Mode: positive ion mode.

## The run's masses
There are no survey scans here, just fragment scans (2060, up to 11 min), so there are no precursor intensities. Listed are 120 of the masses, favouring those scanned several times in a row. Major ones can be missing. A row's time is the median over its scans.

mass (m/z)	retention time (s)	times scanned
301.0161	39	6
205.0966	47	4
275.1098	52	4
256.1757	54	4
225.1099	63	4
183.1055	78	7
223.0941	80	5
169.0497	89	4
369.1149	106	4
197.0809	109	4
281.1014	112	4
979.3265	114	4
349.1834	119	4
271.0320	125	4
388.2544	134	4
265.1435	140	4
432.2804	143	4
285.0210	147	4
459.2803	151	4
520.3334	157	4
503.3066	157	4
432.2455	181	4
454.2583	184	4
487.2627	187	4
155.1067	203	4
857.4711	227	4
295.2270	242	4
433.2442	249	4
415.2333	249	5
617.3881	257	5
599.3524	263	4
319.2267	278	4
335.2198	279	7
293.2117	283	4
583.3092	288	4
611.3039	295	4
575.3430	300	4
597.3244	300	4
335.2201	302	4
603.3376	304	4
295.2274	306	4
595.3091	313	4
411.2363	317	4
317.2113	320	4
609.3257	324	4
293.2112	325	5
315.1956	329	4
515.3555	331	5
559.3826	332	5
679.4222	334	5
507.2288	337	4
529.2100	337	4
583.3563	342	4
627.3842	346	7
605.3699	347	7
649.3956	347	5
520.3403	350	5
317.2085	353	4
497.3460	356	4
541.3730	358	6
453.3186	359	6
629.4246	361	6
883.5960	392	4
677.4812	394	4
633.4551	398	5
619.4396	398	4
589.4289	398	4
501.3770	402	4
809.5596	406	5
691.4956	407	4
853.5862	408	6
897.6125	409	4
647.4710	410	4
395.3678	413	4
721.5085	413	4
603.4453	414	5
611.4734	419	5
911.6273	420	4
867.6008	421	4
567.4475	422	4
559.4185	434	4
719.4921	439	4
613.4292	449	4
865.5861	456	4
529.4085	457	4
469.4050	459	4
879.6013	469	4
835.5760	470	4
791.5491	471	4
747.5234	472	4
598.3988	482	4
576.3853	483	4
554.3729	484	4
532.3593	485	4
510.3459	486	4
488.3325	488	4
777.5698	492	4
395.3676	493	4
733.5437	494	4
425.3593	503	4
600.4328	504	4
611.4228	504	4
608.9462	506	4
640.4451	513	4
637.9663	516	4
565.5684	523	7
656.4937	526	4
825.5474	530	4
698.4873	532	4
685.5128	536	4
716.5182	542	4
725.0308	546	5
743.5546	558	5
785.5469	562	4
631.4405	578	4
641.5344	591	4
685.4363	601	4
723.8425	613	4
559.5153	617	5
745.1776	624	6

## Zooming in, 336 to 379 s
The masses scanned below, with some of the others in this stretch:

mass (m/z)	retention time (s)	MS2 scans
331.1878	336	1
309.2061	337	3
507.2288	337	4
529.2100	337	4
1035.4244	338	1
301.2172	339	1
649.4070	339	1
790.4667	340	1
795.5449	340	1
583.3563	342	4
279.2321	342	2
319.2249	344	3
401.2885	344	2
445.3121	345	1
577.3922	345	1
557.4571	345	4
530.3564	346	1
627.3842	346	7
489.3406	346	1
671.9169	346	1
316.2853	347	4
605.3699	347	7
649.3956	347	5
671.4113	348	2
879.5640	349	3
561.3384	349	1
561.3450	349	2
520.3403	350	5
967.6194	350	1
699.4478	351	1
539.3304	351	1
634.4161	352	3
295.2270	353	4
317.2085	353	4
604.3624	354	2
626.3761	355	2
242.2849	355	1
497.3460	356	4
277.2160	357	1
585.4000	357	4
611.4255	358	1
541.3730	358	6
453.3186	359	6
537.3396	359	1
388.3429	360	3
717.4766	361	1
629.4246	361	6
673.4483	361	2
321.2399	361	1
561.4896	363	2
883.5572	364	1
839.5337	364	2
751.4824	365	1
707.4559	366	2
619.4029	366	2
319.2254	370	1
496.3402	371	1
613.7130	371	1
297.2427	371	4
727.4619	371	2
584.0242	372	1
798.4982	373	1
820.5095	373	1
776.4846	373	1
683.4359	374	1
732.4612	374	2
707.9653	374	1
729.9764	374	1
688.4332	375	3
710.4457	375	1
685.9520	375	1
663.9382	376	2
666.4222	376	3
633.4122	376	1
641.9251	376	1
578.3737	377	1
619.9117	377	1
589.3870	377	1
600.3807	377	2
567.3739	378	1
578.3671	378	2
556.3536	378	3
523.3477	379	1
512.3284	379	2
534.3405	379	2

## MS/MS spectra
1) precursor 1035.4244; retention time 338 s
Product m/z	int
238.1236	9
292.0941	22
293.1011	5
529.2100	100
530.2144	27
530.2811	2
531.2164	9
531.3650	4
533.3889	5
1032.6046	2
The ion is C64H60N4NaO8+. Some main peaks are unassigned, so the spectrum may be mixed.

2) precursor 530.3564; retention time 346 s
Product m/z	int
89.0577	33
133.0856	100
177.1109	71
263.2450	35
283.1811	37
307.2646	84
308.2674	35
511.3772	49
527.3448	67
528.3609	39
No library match. No formula scored well. Fragments with one fitting formula: 133.0856 C6H13O3+. Often a marker: 133.0856 (polyethylene glycol unit); isomers are possible.

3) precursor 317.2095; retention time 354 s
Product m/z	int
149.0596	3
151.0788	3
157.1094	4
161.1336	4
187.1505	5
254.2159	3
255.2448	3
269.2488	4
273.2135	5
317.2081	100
Best ion formula, uncertain: C18H30NaO3+. A better scan would help confirm this.

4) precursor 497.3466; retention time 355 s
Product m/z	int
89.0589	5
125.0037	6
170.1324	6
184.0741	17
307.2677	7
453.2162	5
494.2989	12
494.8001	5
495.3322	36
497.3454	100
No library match. No formula scored well. Fragments with one fitting formula: 89.0589 C4H9O2+.

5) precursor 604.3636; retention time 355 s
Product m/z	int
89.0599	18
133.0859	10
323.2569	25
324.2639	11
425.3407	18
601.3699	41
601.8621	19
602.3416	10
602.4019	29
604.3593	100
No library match. No formula scored well. Fragments with one fitting formula: 133.0859 C6H13O3+, 89.0599 C4H9O2+. Often a marker: 133.0859 (polyethylene glycol unit), 89.0599 (polyethylene glycol unit); isomers are possible.

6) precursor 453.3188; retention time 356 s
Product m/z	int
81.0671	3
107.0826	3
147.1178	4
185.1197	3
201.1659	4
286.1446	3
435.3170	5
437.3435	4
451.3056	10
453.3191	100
Best ion formula, uncertain: C24H46NaO6+. A better scan would help confirm this.

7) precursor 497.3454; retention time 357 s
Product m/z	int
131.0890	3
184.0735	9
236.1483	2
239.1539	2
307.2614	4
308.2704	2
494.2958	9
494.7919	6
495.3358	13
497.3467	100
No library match. No formula scored well.

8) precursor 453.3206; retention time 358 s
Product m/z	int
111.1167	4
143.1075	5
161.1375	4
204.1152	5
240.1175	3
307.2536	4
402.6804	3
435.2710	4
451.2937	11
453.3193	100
Best ion formula, uncertain: C24H46NaO6+. A better scan would help confirm this.

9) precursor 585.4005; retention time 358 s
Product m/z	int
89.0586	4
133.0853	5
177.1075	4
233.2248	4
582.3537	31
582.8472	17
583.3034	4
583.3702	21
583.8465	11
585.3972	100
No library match. No formula scored well.

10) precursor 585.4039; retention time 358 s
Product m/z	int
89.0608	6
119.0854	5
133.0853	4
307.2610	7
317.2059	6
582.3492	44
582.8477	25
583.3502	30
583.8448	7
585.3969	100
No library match. No formula scored well. Fragments with one fitting formula: 119.0854 C9H11+.

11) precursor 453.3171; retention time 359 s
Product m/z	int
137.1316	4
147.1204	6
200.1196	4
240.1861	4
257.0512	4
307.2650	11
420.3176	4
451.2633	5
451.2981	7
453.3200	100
Best ion formula, uncertain: C24H46NaO6+. A better scan would help confirm this.

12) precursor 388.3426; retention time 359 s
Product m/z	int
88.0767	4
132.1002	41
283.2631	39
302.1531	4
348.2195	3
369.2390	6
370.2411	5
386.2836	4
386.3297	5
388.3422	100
The ion is C22H46NO4+. A better scan would help confirm this.

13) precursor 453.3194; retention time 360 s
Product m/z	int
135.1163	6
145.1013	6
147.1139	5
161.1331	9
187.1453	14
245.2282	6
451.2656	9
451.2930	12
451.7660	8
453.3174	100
Best ion formula, uncertain: C24H46NaO6+. A better scan would help confirm this.

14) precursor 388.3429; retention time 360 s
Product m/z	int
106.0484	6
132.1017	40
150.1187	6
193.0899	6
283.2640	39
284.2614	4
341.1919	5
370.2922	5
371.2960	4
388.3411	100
Best ion formula, uncertain: C22H46NO4+.

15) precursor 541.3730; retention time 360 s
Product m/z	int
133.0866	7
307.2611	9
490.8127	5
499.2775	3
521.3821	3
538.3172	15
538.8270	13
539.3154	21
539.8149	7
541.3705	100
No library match. No formula scored well.

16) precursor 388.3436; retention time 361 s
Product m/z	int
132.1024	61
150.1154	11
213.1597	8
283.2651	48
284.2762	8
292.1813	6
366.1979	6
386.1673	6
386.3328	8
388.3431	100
The ion is C22H46NO4+. A better scan would help confirm this.

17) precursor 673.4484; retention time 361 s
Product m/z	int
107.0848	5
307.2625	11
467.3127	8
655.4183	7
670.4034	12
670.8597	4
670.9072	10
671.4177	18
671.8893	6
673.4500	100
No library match. No formula scored well. Fragments with one fitting formula: 107.0848 C8H11+.

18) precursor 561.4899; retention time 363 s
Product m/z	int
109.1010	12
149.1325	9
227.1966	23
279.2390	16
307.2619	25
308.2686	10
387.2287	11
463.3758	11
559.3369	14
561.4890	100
Best ion formula, uncertain: C36H65O4+. A better scan would help confirm this.

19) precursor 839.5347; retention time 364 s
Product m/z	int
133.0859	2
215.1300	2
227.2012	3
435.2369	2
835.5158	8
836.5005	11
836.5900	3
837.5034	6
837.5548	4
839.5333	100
Best ion formula, uncertain: C40H80NaO16+. This ion alone may not settle the call.

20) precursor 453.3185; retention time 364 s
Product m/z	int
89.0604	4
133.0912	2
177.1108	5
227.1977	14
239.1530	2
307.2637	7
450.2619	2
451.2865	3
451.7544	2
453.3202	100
Best ion formula, uncertain: C24H46NaO6+. A better scan would help confirm this.

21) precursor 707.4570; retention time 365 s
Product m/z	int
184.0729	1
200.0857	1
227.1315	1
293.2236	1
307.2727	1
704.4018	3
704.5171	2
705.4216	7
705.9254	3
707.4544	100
Best ion formula, uncertain: C34H68NaO13+. A better scan would help confirm this.

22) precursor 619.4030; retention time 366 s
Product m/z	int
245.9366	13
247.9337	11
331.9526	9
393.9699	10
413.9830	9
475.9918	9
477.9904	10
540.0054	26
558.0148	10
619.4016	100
The ion is C30H60NaO11+. A better scan would help confirm this.

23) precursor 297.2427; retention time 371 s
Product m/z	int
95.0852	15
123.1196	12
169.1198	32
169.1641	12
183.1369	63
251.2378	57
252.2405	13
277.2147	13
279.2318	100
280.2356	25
Likely formula C18H32O3 ([M+H]+, ion C18H33O3+).

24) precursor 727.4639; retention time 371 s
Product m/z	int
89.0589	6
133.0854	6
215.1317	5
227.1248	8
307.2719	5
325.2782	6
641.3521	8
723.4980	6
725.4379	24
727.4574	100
Best ion formula, uncertain: C39H67O12+. A better scan would help confirm this.

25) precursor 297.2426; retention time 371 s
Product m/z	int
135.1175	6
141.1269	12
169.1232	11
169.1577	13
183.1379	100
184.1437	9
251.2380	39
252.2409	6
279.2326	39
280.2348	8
Likely formula C18H32O3 ([M+H]+, ion C18H33O3+). (p = 0.88).
Peak formulas, by exact mass:
  135.1175 C10H15+
  141.1269 C9H17O+
  169.1577 C11H21O+
  183.1379 C11H19O2+
  279.2326 C18H31O2+ (H2O lost)

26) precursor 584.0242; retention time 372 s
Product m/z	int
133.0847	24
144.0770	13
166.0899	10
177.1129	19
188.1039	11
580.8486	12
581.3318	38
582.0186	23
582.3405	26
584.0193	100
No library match. No formula scored well.

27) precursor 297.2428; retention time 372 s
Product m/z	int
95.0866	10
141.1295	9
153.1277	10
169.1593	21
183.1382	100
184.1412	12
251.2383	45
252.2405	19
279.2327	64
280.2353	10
Likely formula C18H32O3 ([M+H]+, ion C18H33O3+).

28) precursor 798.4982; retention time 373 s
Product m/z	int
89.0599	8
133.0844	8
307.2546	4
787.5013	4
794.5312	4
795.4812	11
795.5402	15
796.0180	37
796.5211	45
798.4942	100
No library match. No formula scored well. Fragments with one fitting formula: 89.0599 C4H9O2+. Often a marker: 89.0599 (polyethylene glycol unit); isomers are possible.

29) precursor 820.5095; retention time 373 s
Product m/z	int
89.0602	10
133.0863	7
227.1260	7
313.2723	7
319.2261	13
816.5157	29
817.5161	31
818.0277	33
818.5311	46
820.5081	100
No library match. No formula scored well. Fragments with one fitting formula: 133.0863 C6H13O3+, 89.0602 C4H9O2+. Often a marker: 89.0602 (polyethylene glycol unit); isomers are possible.

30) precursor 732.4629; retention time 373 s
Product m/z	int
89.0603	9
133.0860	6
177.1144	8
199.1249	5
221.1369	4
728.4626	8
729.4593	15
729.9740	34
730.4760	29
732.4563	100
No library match. No formula scored well. Fragments with one fitting formula: 133.0860 C6H13O3+, 89.0603 C4H9O2+. Often a marker: 133.0860 (polyethylene glycol unit), 89.0603 (polyethylene glycol unit); isomers are possible.

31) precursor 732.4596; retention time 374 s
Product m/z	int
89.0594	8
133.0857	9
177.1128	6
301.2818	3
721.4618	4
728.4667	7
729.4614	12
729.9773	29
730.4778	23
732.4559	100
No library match. No formula scored well. Fragments with one fitting formula: 133.0857 C6H13O3+, 89.0594 C4H9O2+. Often a marker: 133.0857 (polyethylene glycol unit), 89.0594 (polyethylene glycol unit); isomers are possible.

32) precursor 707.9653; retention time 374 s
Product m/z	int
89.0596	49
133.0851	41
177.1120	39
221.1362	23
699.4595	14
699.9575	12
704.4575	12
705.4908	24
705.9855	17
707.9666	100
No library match. No formula scored well. Fragments with one fitting formula: 89.0596 C4H9O2+. Often a marker: 89.0596 (polyethylene glycol unit); isomers are possible.

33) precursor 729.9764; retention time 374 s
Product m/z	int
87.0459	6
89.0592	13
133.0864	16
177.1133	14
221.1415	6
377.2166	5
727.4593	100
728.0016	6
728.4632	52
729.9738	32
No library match. No formula scored well. Fragments with one fitting formula: 133.0864 C6H13O3+, 89.0592 C4H9O2+. Often a marker: 133.0864 (polyethylene glycol unit); isomers are possible.

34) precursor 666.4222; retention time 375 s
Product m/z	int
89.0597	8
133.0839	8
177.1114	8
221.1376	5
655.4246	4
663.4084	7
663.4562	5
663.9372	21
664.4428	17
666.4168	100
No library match. No formula scored well. Fragments with one fitting formula: 89.0597 C4H9O2+. Often a marker: 89.0597 (polyethylene glycol unit); isomers are possible.

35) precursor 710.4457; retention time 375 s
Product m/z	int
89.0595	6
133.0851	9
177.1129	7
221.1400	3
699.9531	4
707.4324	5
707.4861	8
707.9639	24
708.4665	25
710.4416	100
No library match. No formula scored well. Fragments with one fitting formula: 89.0595 C4H9O2+. Often a marker: 89.0595 (polyethylene glycol unit); isomers are possible.

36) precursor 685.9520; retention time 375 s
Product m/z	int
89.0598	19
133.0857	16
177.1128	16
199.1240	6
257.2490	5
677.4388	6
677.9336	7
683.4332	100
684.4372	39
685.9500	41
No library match. No formula scored well. Fragments with one fitting formula: 133.0857 C6H13O3+, 89.0598 C4H9O2+. Often a marker: 133.0857 (polyethylene glycol unit), 89.0598 (polyethylene glycol unit); isomers are possible.

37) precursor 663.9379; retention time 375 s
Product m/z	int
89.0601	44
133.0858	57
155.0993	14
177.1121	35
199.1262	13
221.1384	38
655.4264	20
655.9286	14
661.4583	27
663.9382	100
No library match. No formula scored well. Fragments with one fitting formula: 133.0858 C6H13O3+, 89.0601 C4H9O2+. Often a marker: 133.0858 (polyethylene glycol unit), 89.0601 (polyethylene glycol unit); isomers are possible.

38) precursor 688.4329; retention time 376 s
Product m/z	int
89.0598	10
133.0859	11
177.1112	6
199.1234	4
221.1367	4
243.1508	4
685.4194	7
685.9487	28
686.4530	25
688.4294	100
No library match. No formula scored well. Fragments with one fitting formula: 133.0859 C6H13O3+, 89.0598 C4H9O2+. Often a marker: 133.0859 (polyethylene glycol unit), 89.0598 (polyethylene glycol unit); isomers are possible.

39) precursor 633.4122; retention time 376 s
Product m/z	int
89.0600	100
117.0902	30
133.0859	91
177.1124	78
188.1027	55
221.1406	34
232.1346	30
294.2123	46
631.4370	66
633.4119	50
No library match. No formula scored well. Fragments with one fitting formula: 133.0859 C6H13O3+, 89.0600 C4H9O2+. Often a marker: 133.0859 (polyethylene glycol unit), 89.0600 (polyethylene glycol unit); isomers are possible.

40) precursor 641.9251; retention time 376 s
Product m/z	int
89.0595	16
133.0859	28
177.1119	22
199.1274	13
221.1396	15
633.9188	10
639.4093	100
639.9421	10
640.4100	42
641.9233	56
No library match. No formula scored well. Fragments with one fitting formula: 133.0859 C6H13O3+, 89.0595 C4H9O2+. Often a marker: 133.0859 (polyethylene glycol unit), 89.0595 (polyethylene glycol unit); isomers are possible.

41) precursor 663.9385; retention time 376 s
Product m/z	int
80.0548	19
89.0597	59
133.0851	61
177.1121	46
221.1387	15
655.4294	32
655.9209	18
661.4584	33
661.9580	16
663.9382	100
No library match. No formula scored well. Fragments with one fitting formula: 89.0597 C4H9O2+. Often a marker: 89.0597 (polyethylene glycol unit); isomers are possible.

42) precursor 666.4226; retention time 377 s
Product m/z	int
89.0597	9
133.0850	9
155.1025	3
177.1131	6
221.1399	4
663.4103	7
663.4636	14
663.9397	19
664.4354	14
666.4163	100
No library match. No formula scored well. Fragments with one fitting formula: 89.0597 C4H9O2+. Often a marker: 89.0597 (polyethylene glycol unit); isomers are possible.

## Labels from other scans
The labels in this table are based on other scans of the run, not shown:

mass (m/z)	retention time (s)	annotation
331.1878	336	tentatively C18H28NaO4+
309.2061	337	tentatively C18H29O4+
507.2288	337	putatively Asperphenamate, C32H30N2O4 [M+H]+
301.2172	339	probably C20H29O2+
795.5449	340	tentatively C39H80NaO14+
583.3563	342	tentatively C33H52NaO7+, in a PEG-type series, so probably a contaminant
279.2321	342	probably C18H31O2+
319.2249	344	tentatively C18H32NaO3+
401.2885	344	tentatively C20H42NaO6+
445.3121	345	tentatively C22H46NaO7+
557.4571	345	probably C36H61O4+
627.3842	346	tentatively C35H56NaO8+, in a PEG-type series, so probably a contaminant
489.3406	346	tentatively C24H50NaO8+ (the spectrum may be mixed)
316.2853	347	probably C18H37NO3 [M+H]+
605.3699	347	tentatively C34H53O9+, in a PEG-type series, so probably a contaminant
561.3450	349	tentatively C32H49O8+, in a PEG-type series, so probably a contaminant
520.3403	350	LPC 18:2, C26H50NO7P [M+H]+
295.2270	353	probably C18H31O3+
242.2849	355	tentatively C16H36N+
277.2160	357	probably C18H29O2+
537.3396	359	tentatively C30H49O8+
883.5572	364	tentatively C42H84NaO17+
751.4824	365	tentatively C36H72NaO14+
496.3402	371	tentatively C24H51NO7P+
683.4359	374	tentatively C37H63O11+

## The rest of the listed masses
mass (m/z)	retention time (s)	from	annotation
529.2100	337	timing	probably [M+Na]+ of the molecule that gives 507.2288 (putatively Asperphenamate)
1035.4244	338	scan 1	probably C64H60N4NaO8+ (the spectrum may be mixed)
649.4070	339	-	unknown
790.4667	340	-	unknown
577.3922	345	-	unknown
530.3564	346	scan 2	unknown
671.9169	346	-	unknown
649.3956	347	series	probably a PEG-type polymer or detergent, in a series 44.026 Da apart in neutral mass
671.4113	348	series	probably a PEG-type polymer or detergent, in a series 44.026 Da apart in neutral mass
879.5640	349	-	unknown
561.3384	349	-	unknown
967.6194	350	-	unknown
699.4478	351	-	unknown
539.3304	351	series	probably a PEG-type polymer or detergent, in a series 44.026 Da apart in neutral mass
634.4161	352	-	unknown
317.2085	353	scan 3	tentatively C18H30NaO3+
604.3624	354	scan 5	unknown
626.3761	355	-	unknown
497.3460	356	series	probably a PEG-type polymer or detergent, in a series 44.026 Da apart in neutral mass
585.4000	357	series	probably a PEG-type polymer or detergent, in a series 44.026 Da apart in neutral mass
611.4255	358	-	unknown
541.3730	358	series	probably a PEG-type polymer or detergent, in a series 44.026 Da apart in neutral mass
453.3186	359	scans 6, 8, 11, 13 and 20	tentatively C24H46NaO6+, in a PEG-type series, so probably a contaminant
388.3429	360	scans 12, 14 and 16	probably C22H46NO4+
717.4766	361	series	probably a PEG-type polymer or detergent, in a series 44.026 Da apart in neutral mass
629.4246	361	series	probably a PEG-type polymer or detergent, in a series 44.026 Da apart in neutral mass
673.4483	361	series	probably a PEG-type polymer or detergent, in a series 44.026 Da apart in neutral mass
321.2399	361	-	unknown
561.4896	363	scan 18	tentatively C36H65O4+
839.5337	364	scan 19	tentatively C40H80NaO16+
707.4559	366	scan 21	tentatively C34H68NaO13+
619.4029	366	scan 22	probably C30H60NaO11+
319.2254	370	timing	probably [M+Na]+ of the molecule that gives 297.2427 (C18H32O3)
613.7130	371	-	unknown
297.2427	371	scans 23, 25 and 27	probably C18H32O3 [M+H]+
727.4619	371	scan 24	tentatively C39H67O12+
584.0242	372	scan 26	unknown
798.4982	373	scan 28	unknown
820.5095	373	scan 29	unknown
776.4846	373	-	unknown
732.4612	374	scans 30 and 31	unknown
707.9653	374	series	probably a PEG-type polymer or detergent, in a series 44.026 Da apart in neutral mass
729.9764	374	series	probably a PEG-type polymer or detergent, in a series 44.026 Da apart in neutral mass
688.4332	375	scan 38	unknown
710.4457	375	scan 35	unknown
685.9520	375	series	probably a PEG-type polymer or detergent, in a series 44.026 Da apart in neutral mass
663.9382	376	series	probably a PEG-type polymer or detergent, in a series 44.026 Da apart in neutral mass
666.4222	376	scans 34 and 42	unknown
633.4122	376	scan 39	unknown
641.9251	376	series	probably a PEG-type polymer or detergent, in a series 44.026 Da apart in neutral mass
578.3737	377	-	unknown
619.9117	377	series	probably a PEG-type polymer or detergent, in a series 44.026 Da apart in neutral mass
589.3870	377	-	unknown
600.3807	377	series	probably a PEG-type polymer or detergent, in a series 44.026 Da apart in neutral mass
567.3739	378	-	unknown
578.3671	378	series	probably a PEG-type polymer or detergent, in a series 44.026 Da apart in neutral mass
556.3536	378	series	probably a PEG-type polymer or detergent, in a series 44.026 Da apart in neutral mass
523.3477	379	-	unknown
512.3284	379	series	probably a PEG-type polymer or detergent, in a series 44.026 Da apart in neutral mass
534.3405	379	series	probably a PEG-type polymer or detergent, in a series 44.026 Da apart in neutral mass

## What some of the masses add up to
- At 337 s, 2 masses probably come from one molecule, putatively Asperphenamate (C32H30N2O4): 507.2288 [M+H]+ and 529.2100 [M+Na]+.
- At 371 s, 2 masses probably come from one molecule, C18H32O3: 297.2427 [M+H]+ and 319.2254 [M+Na]+.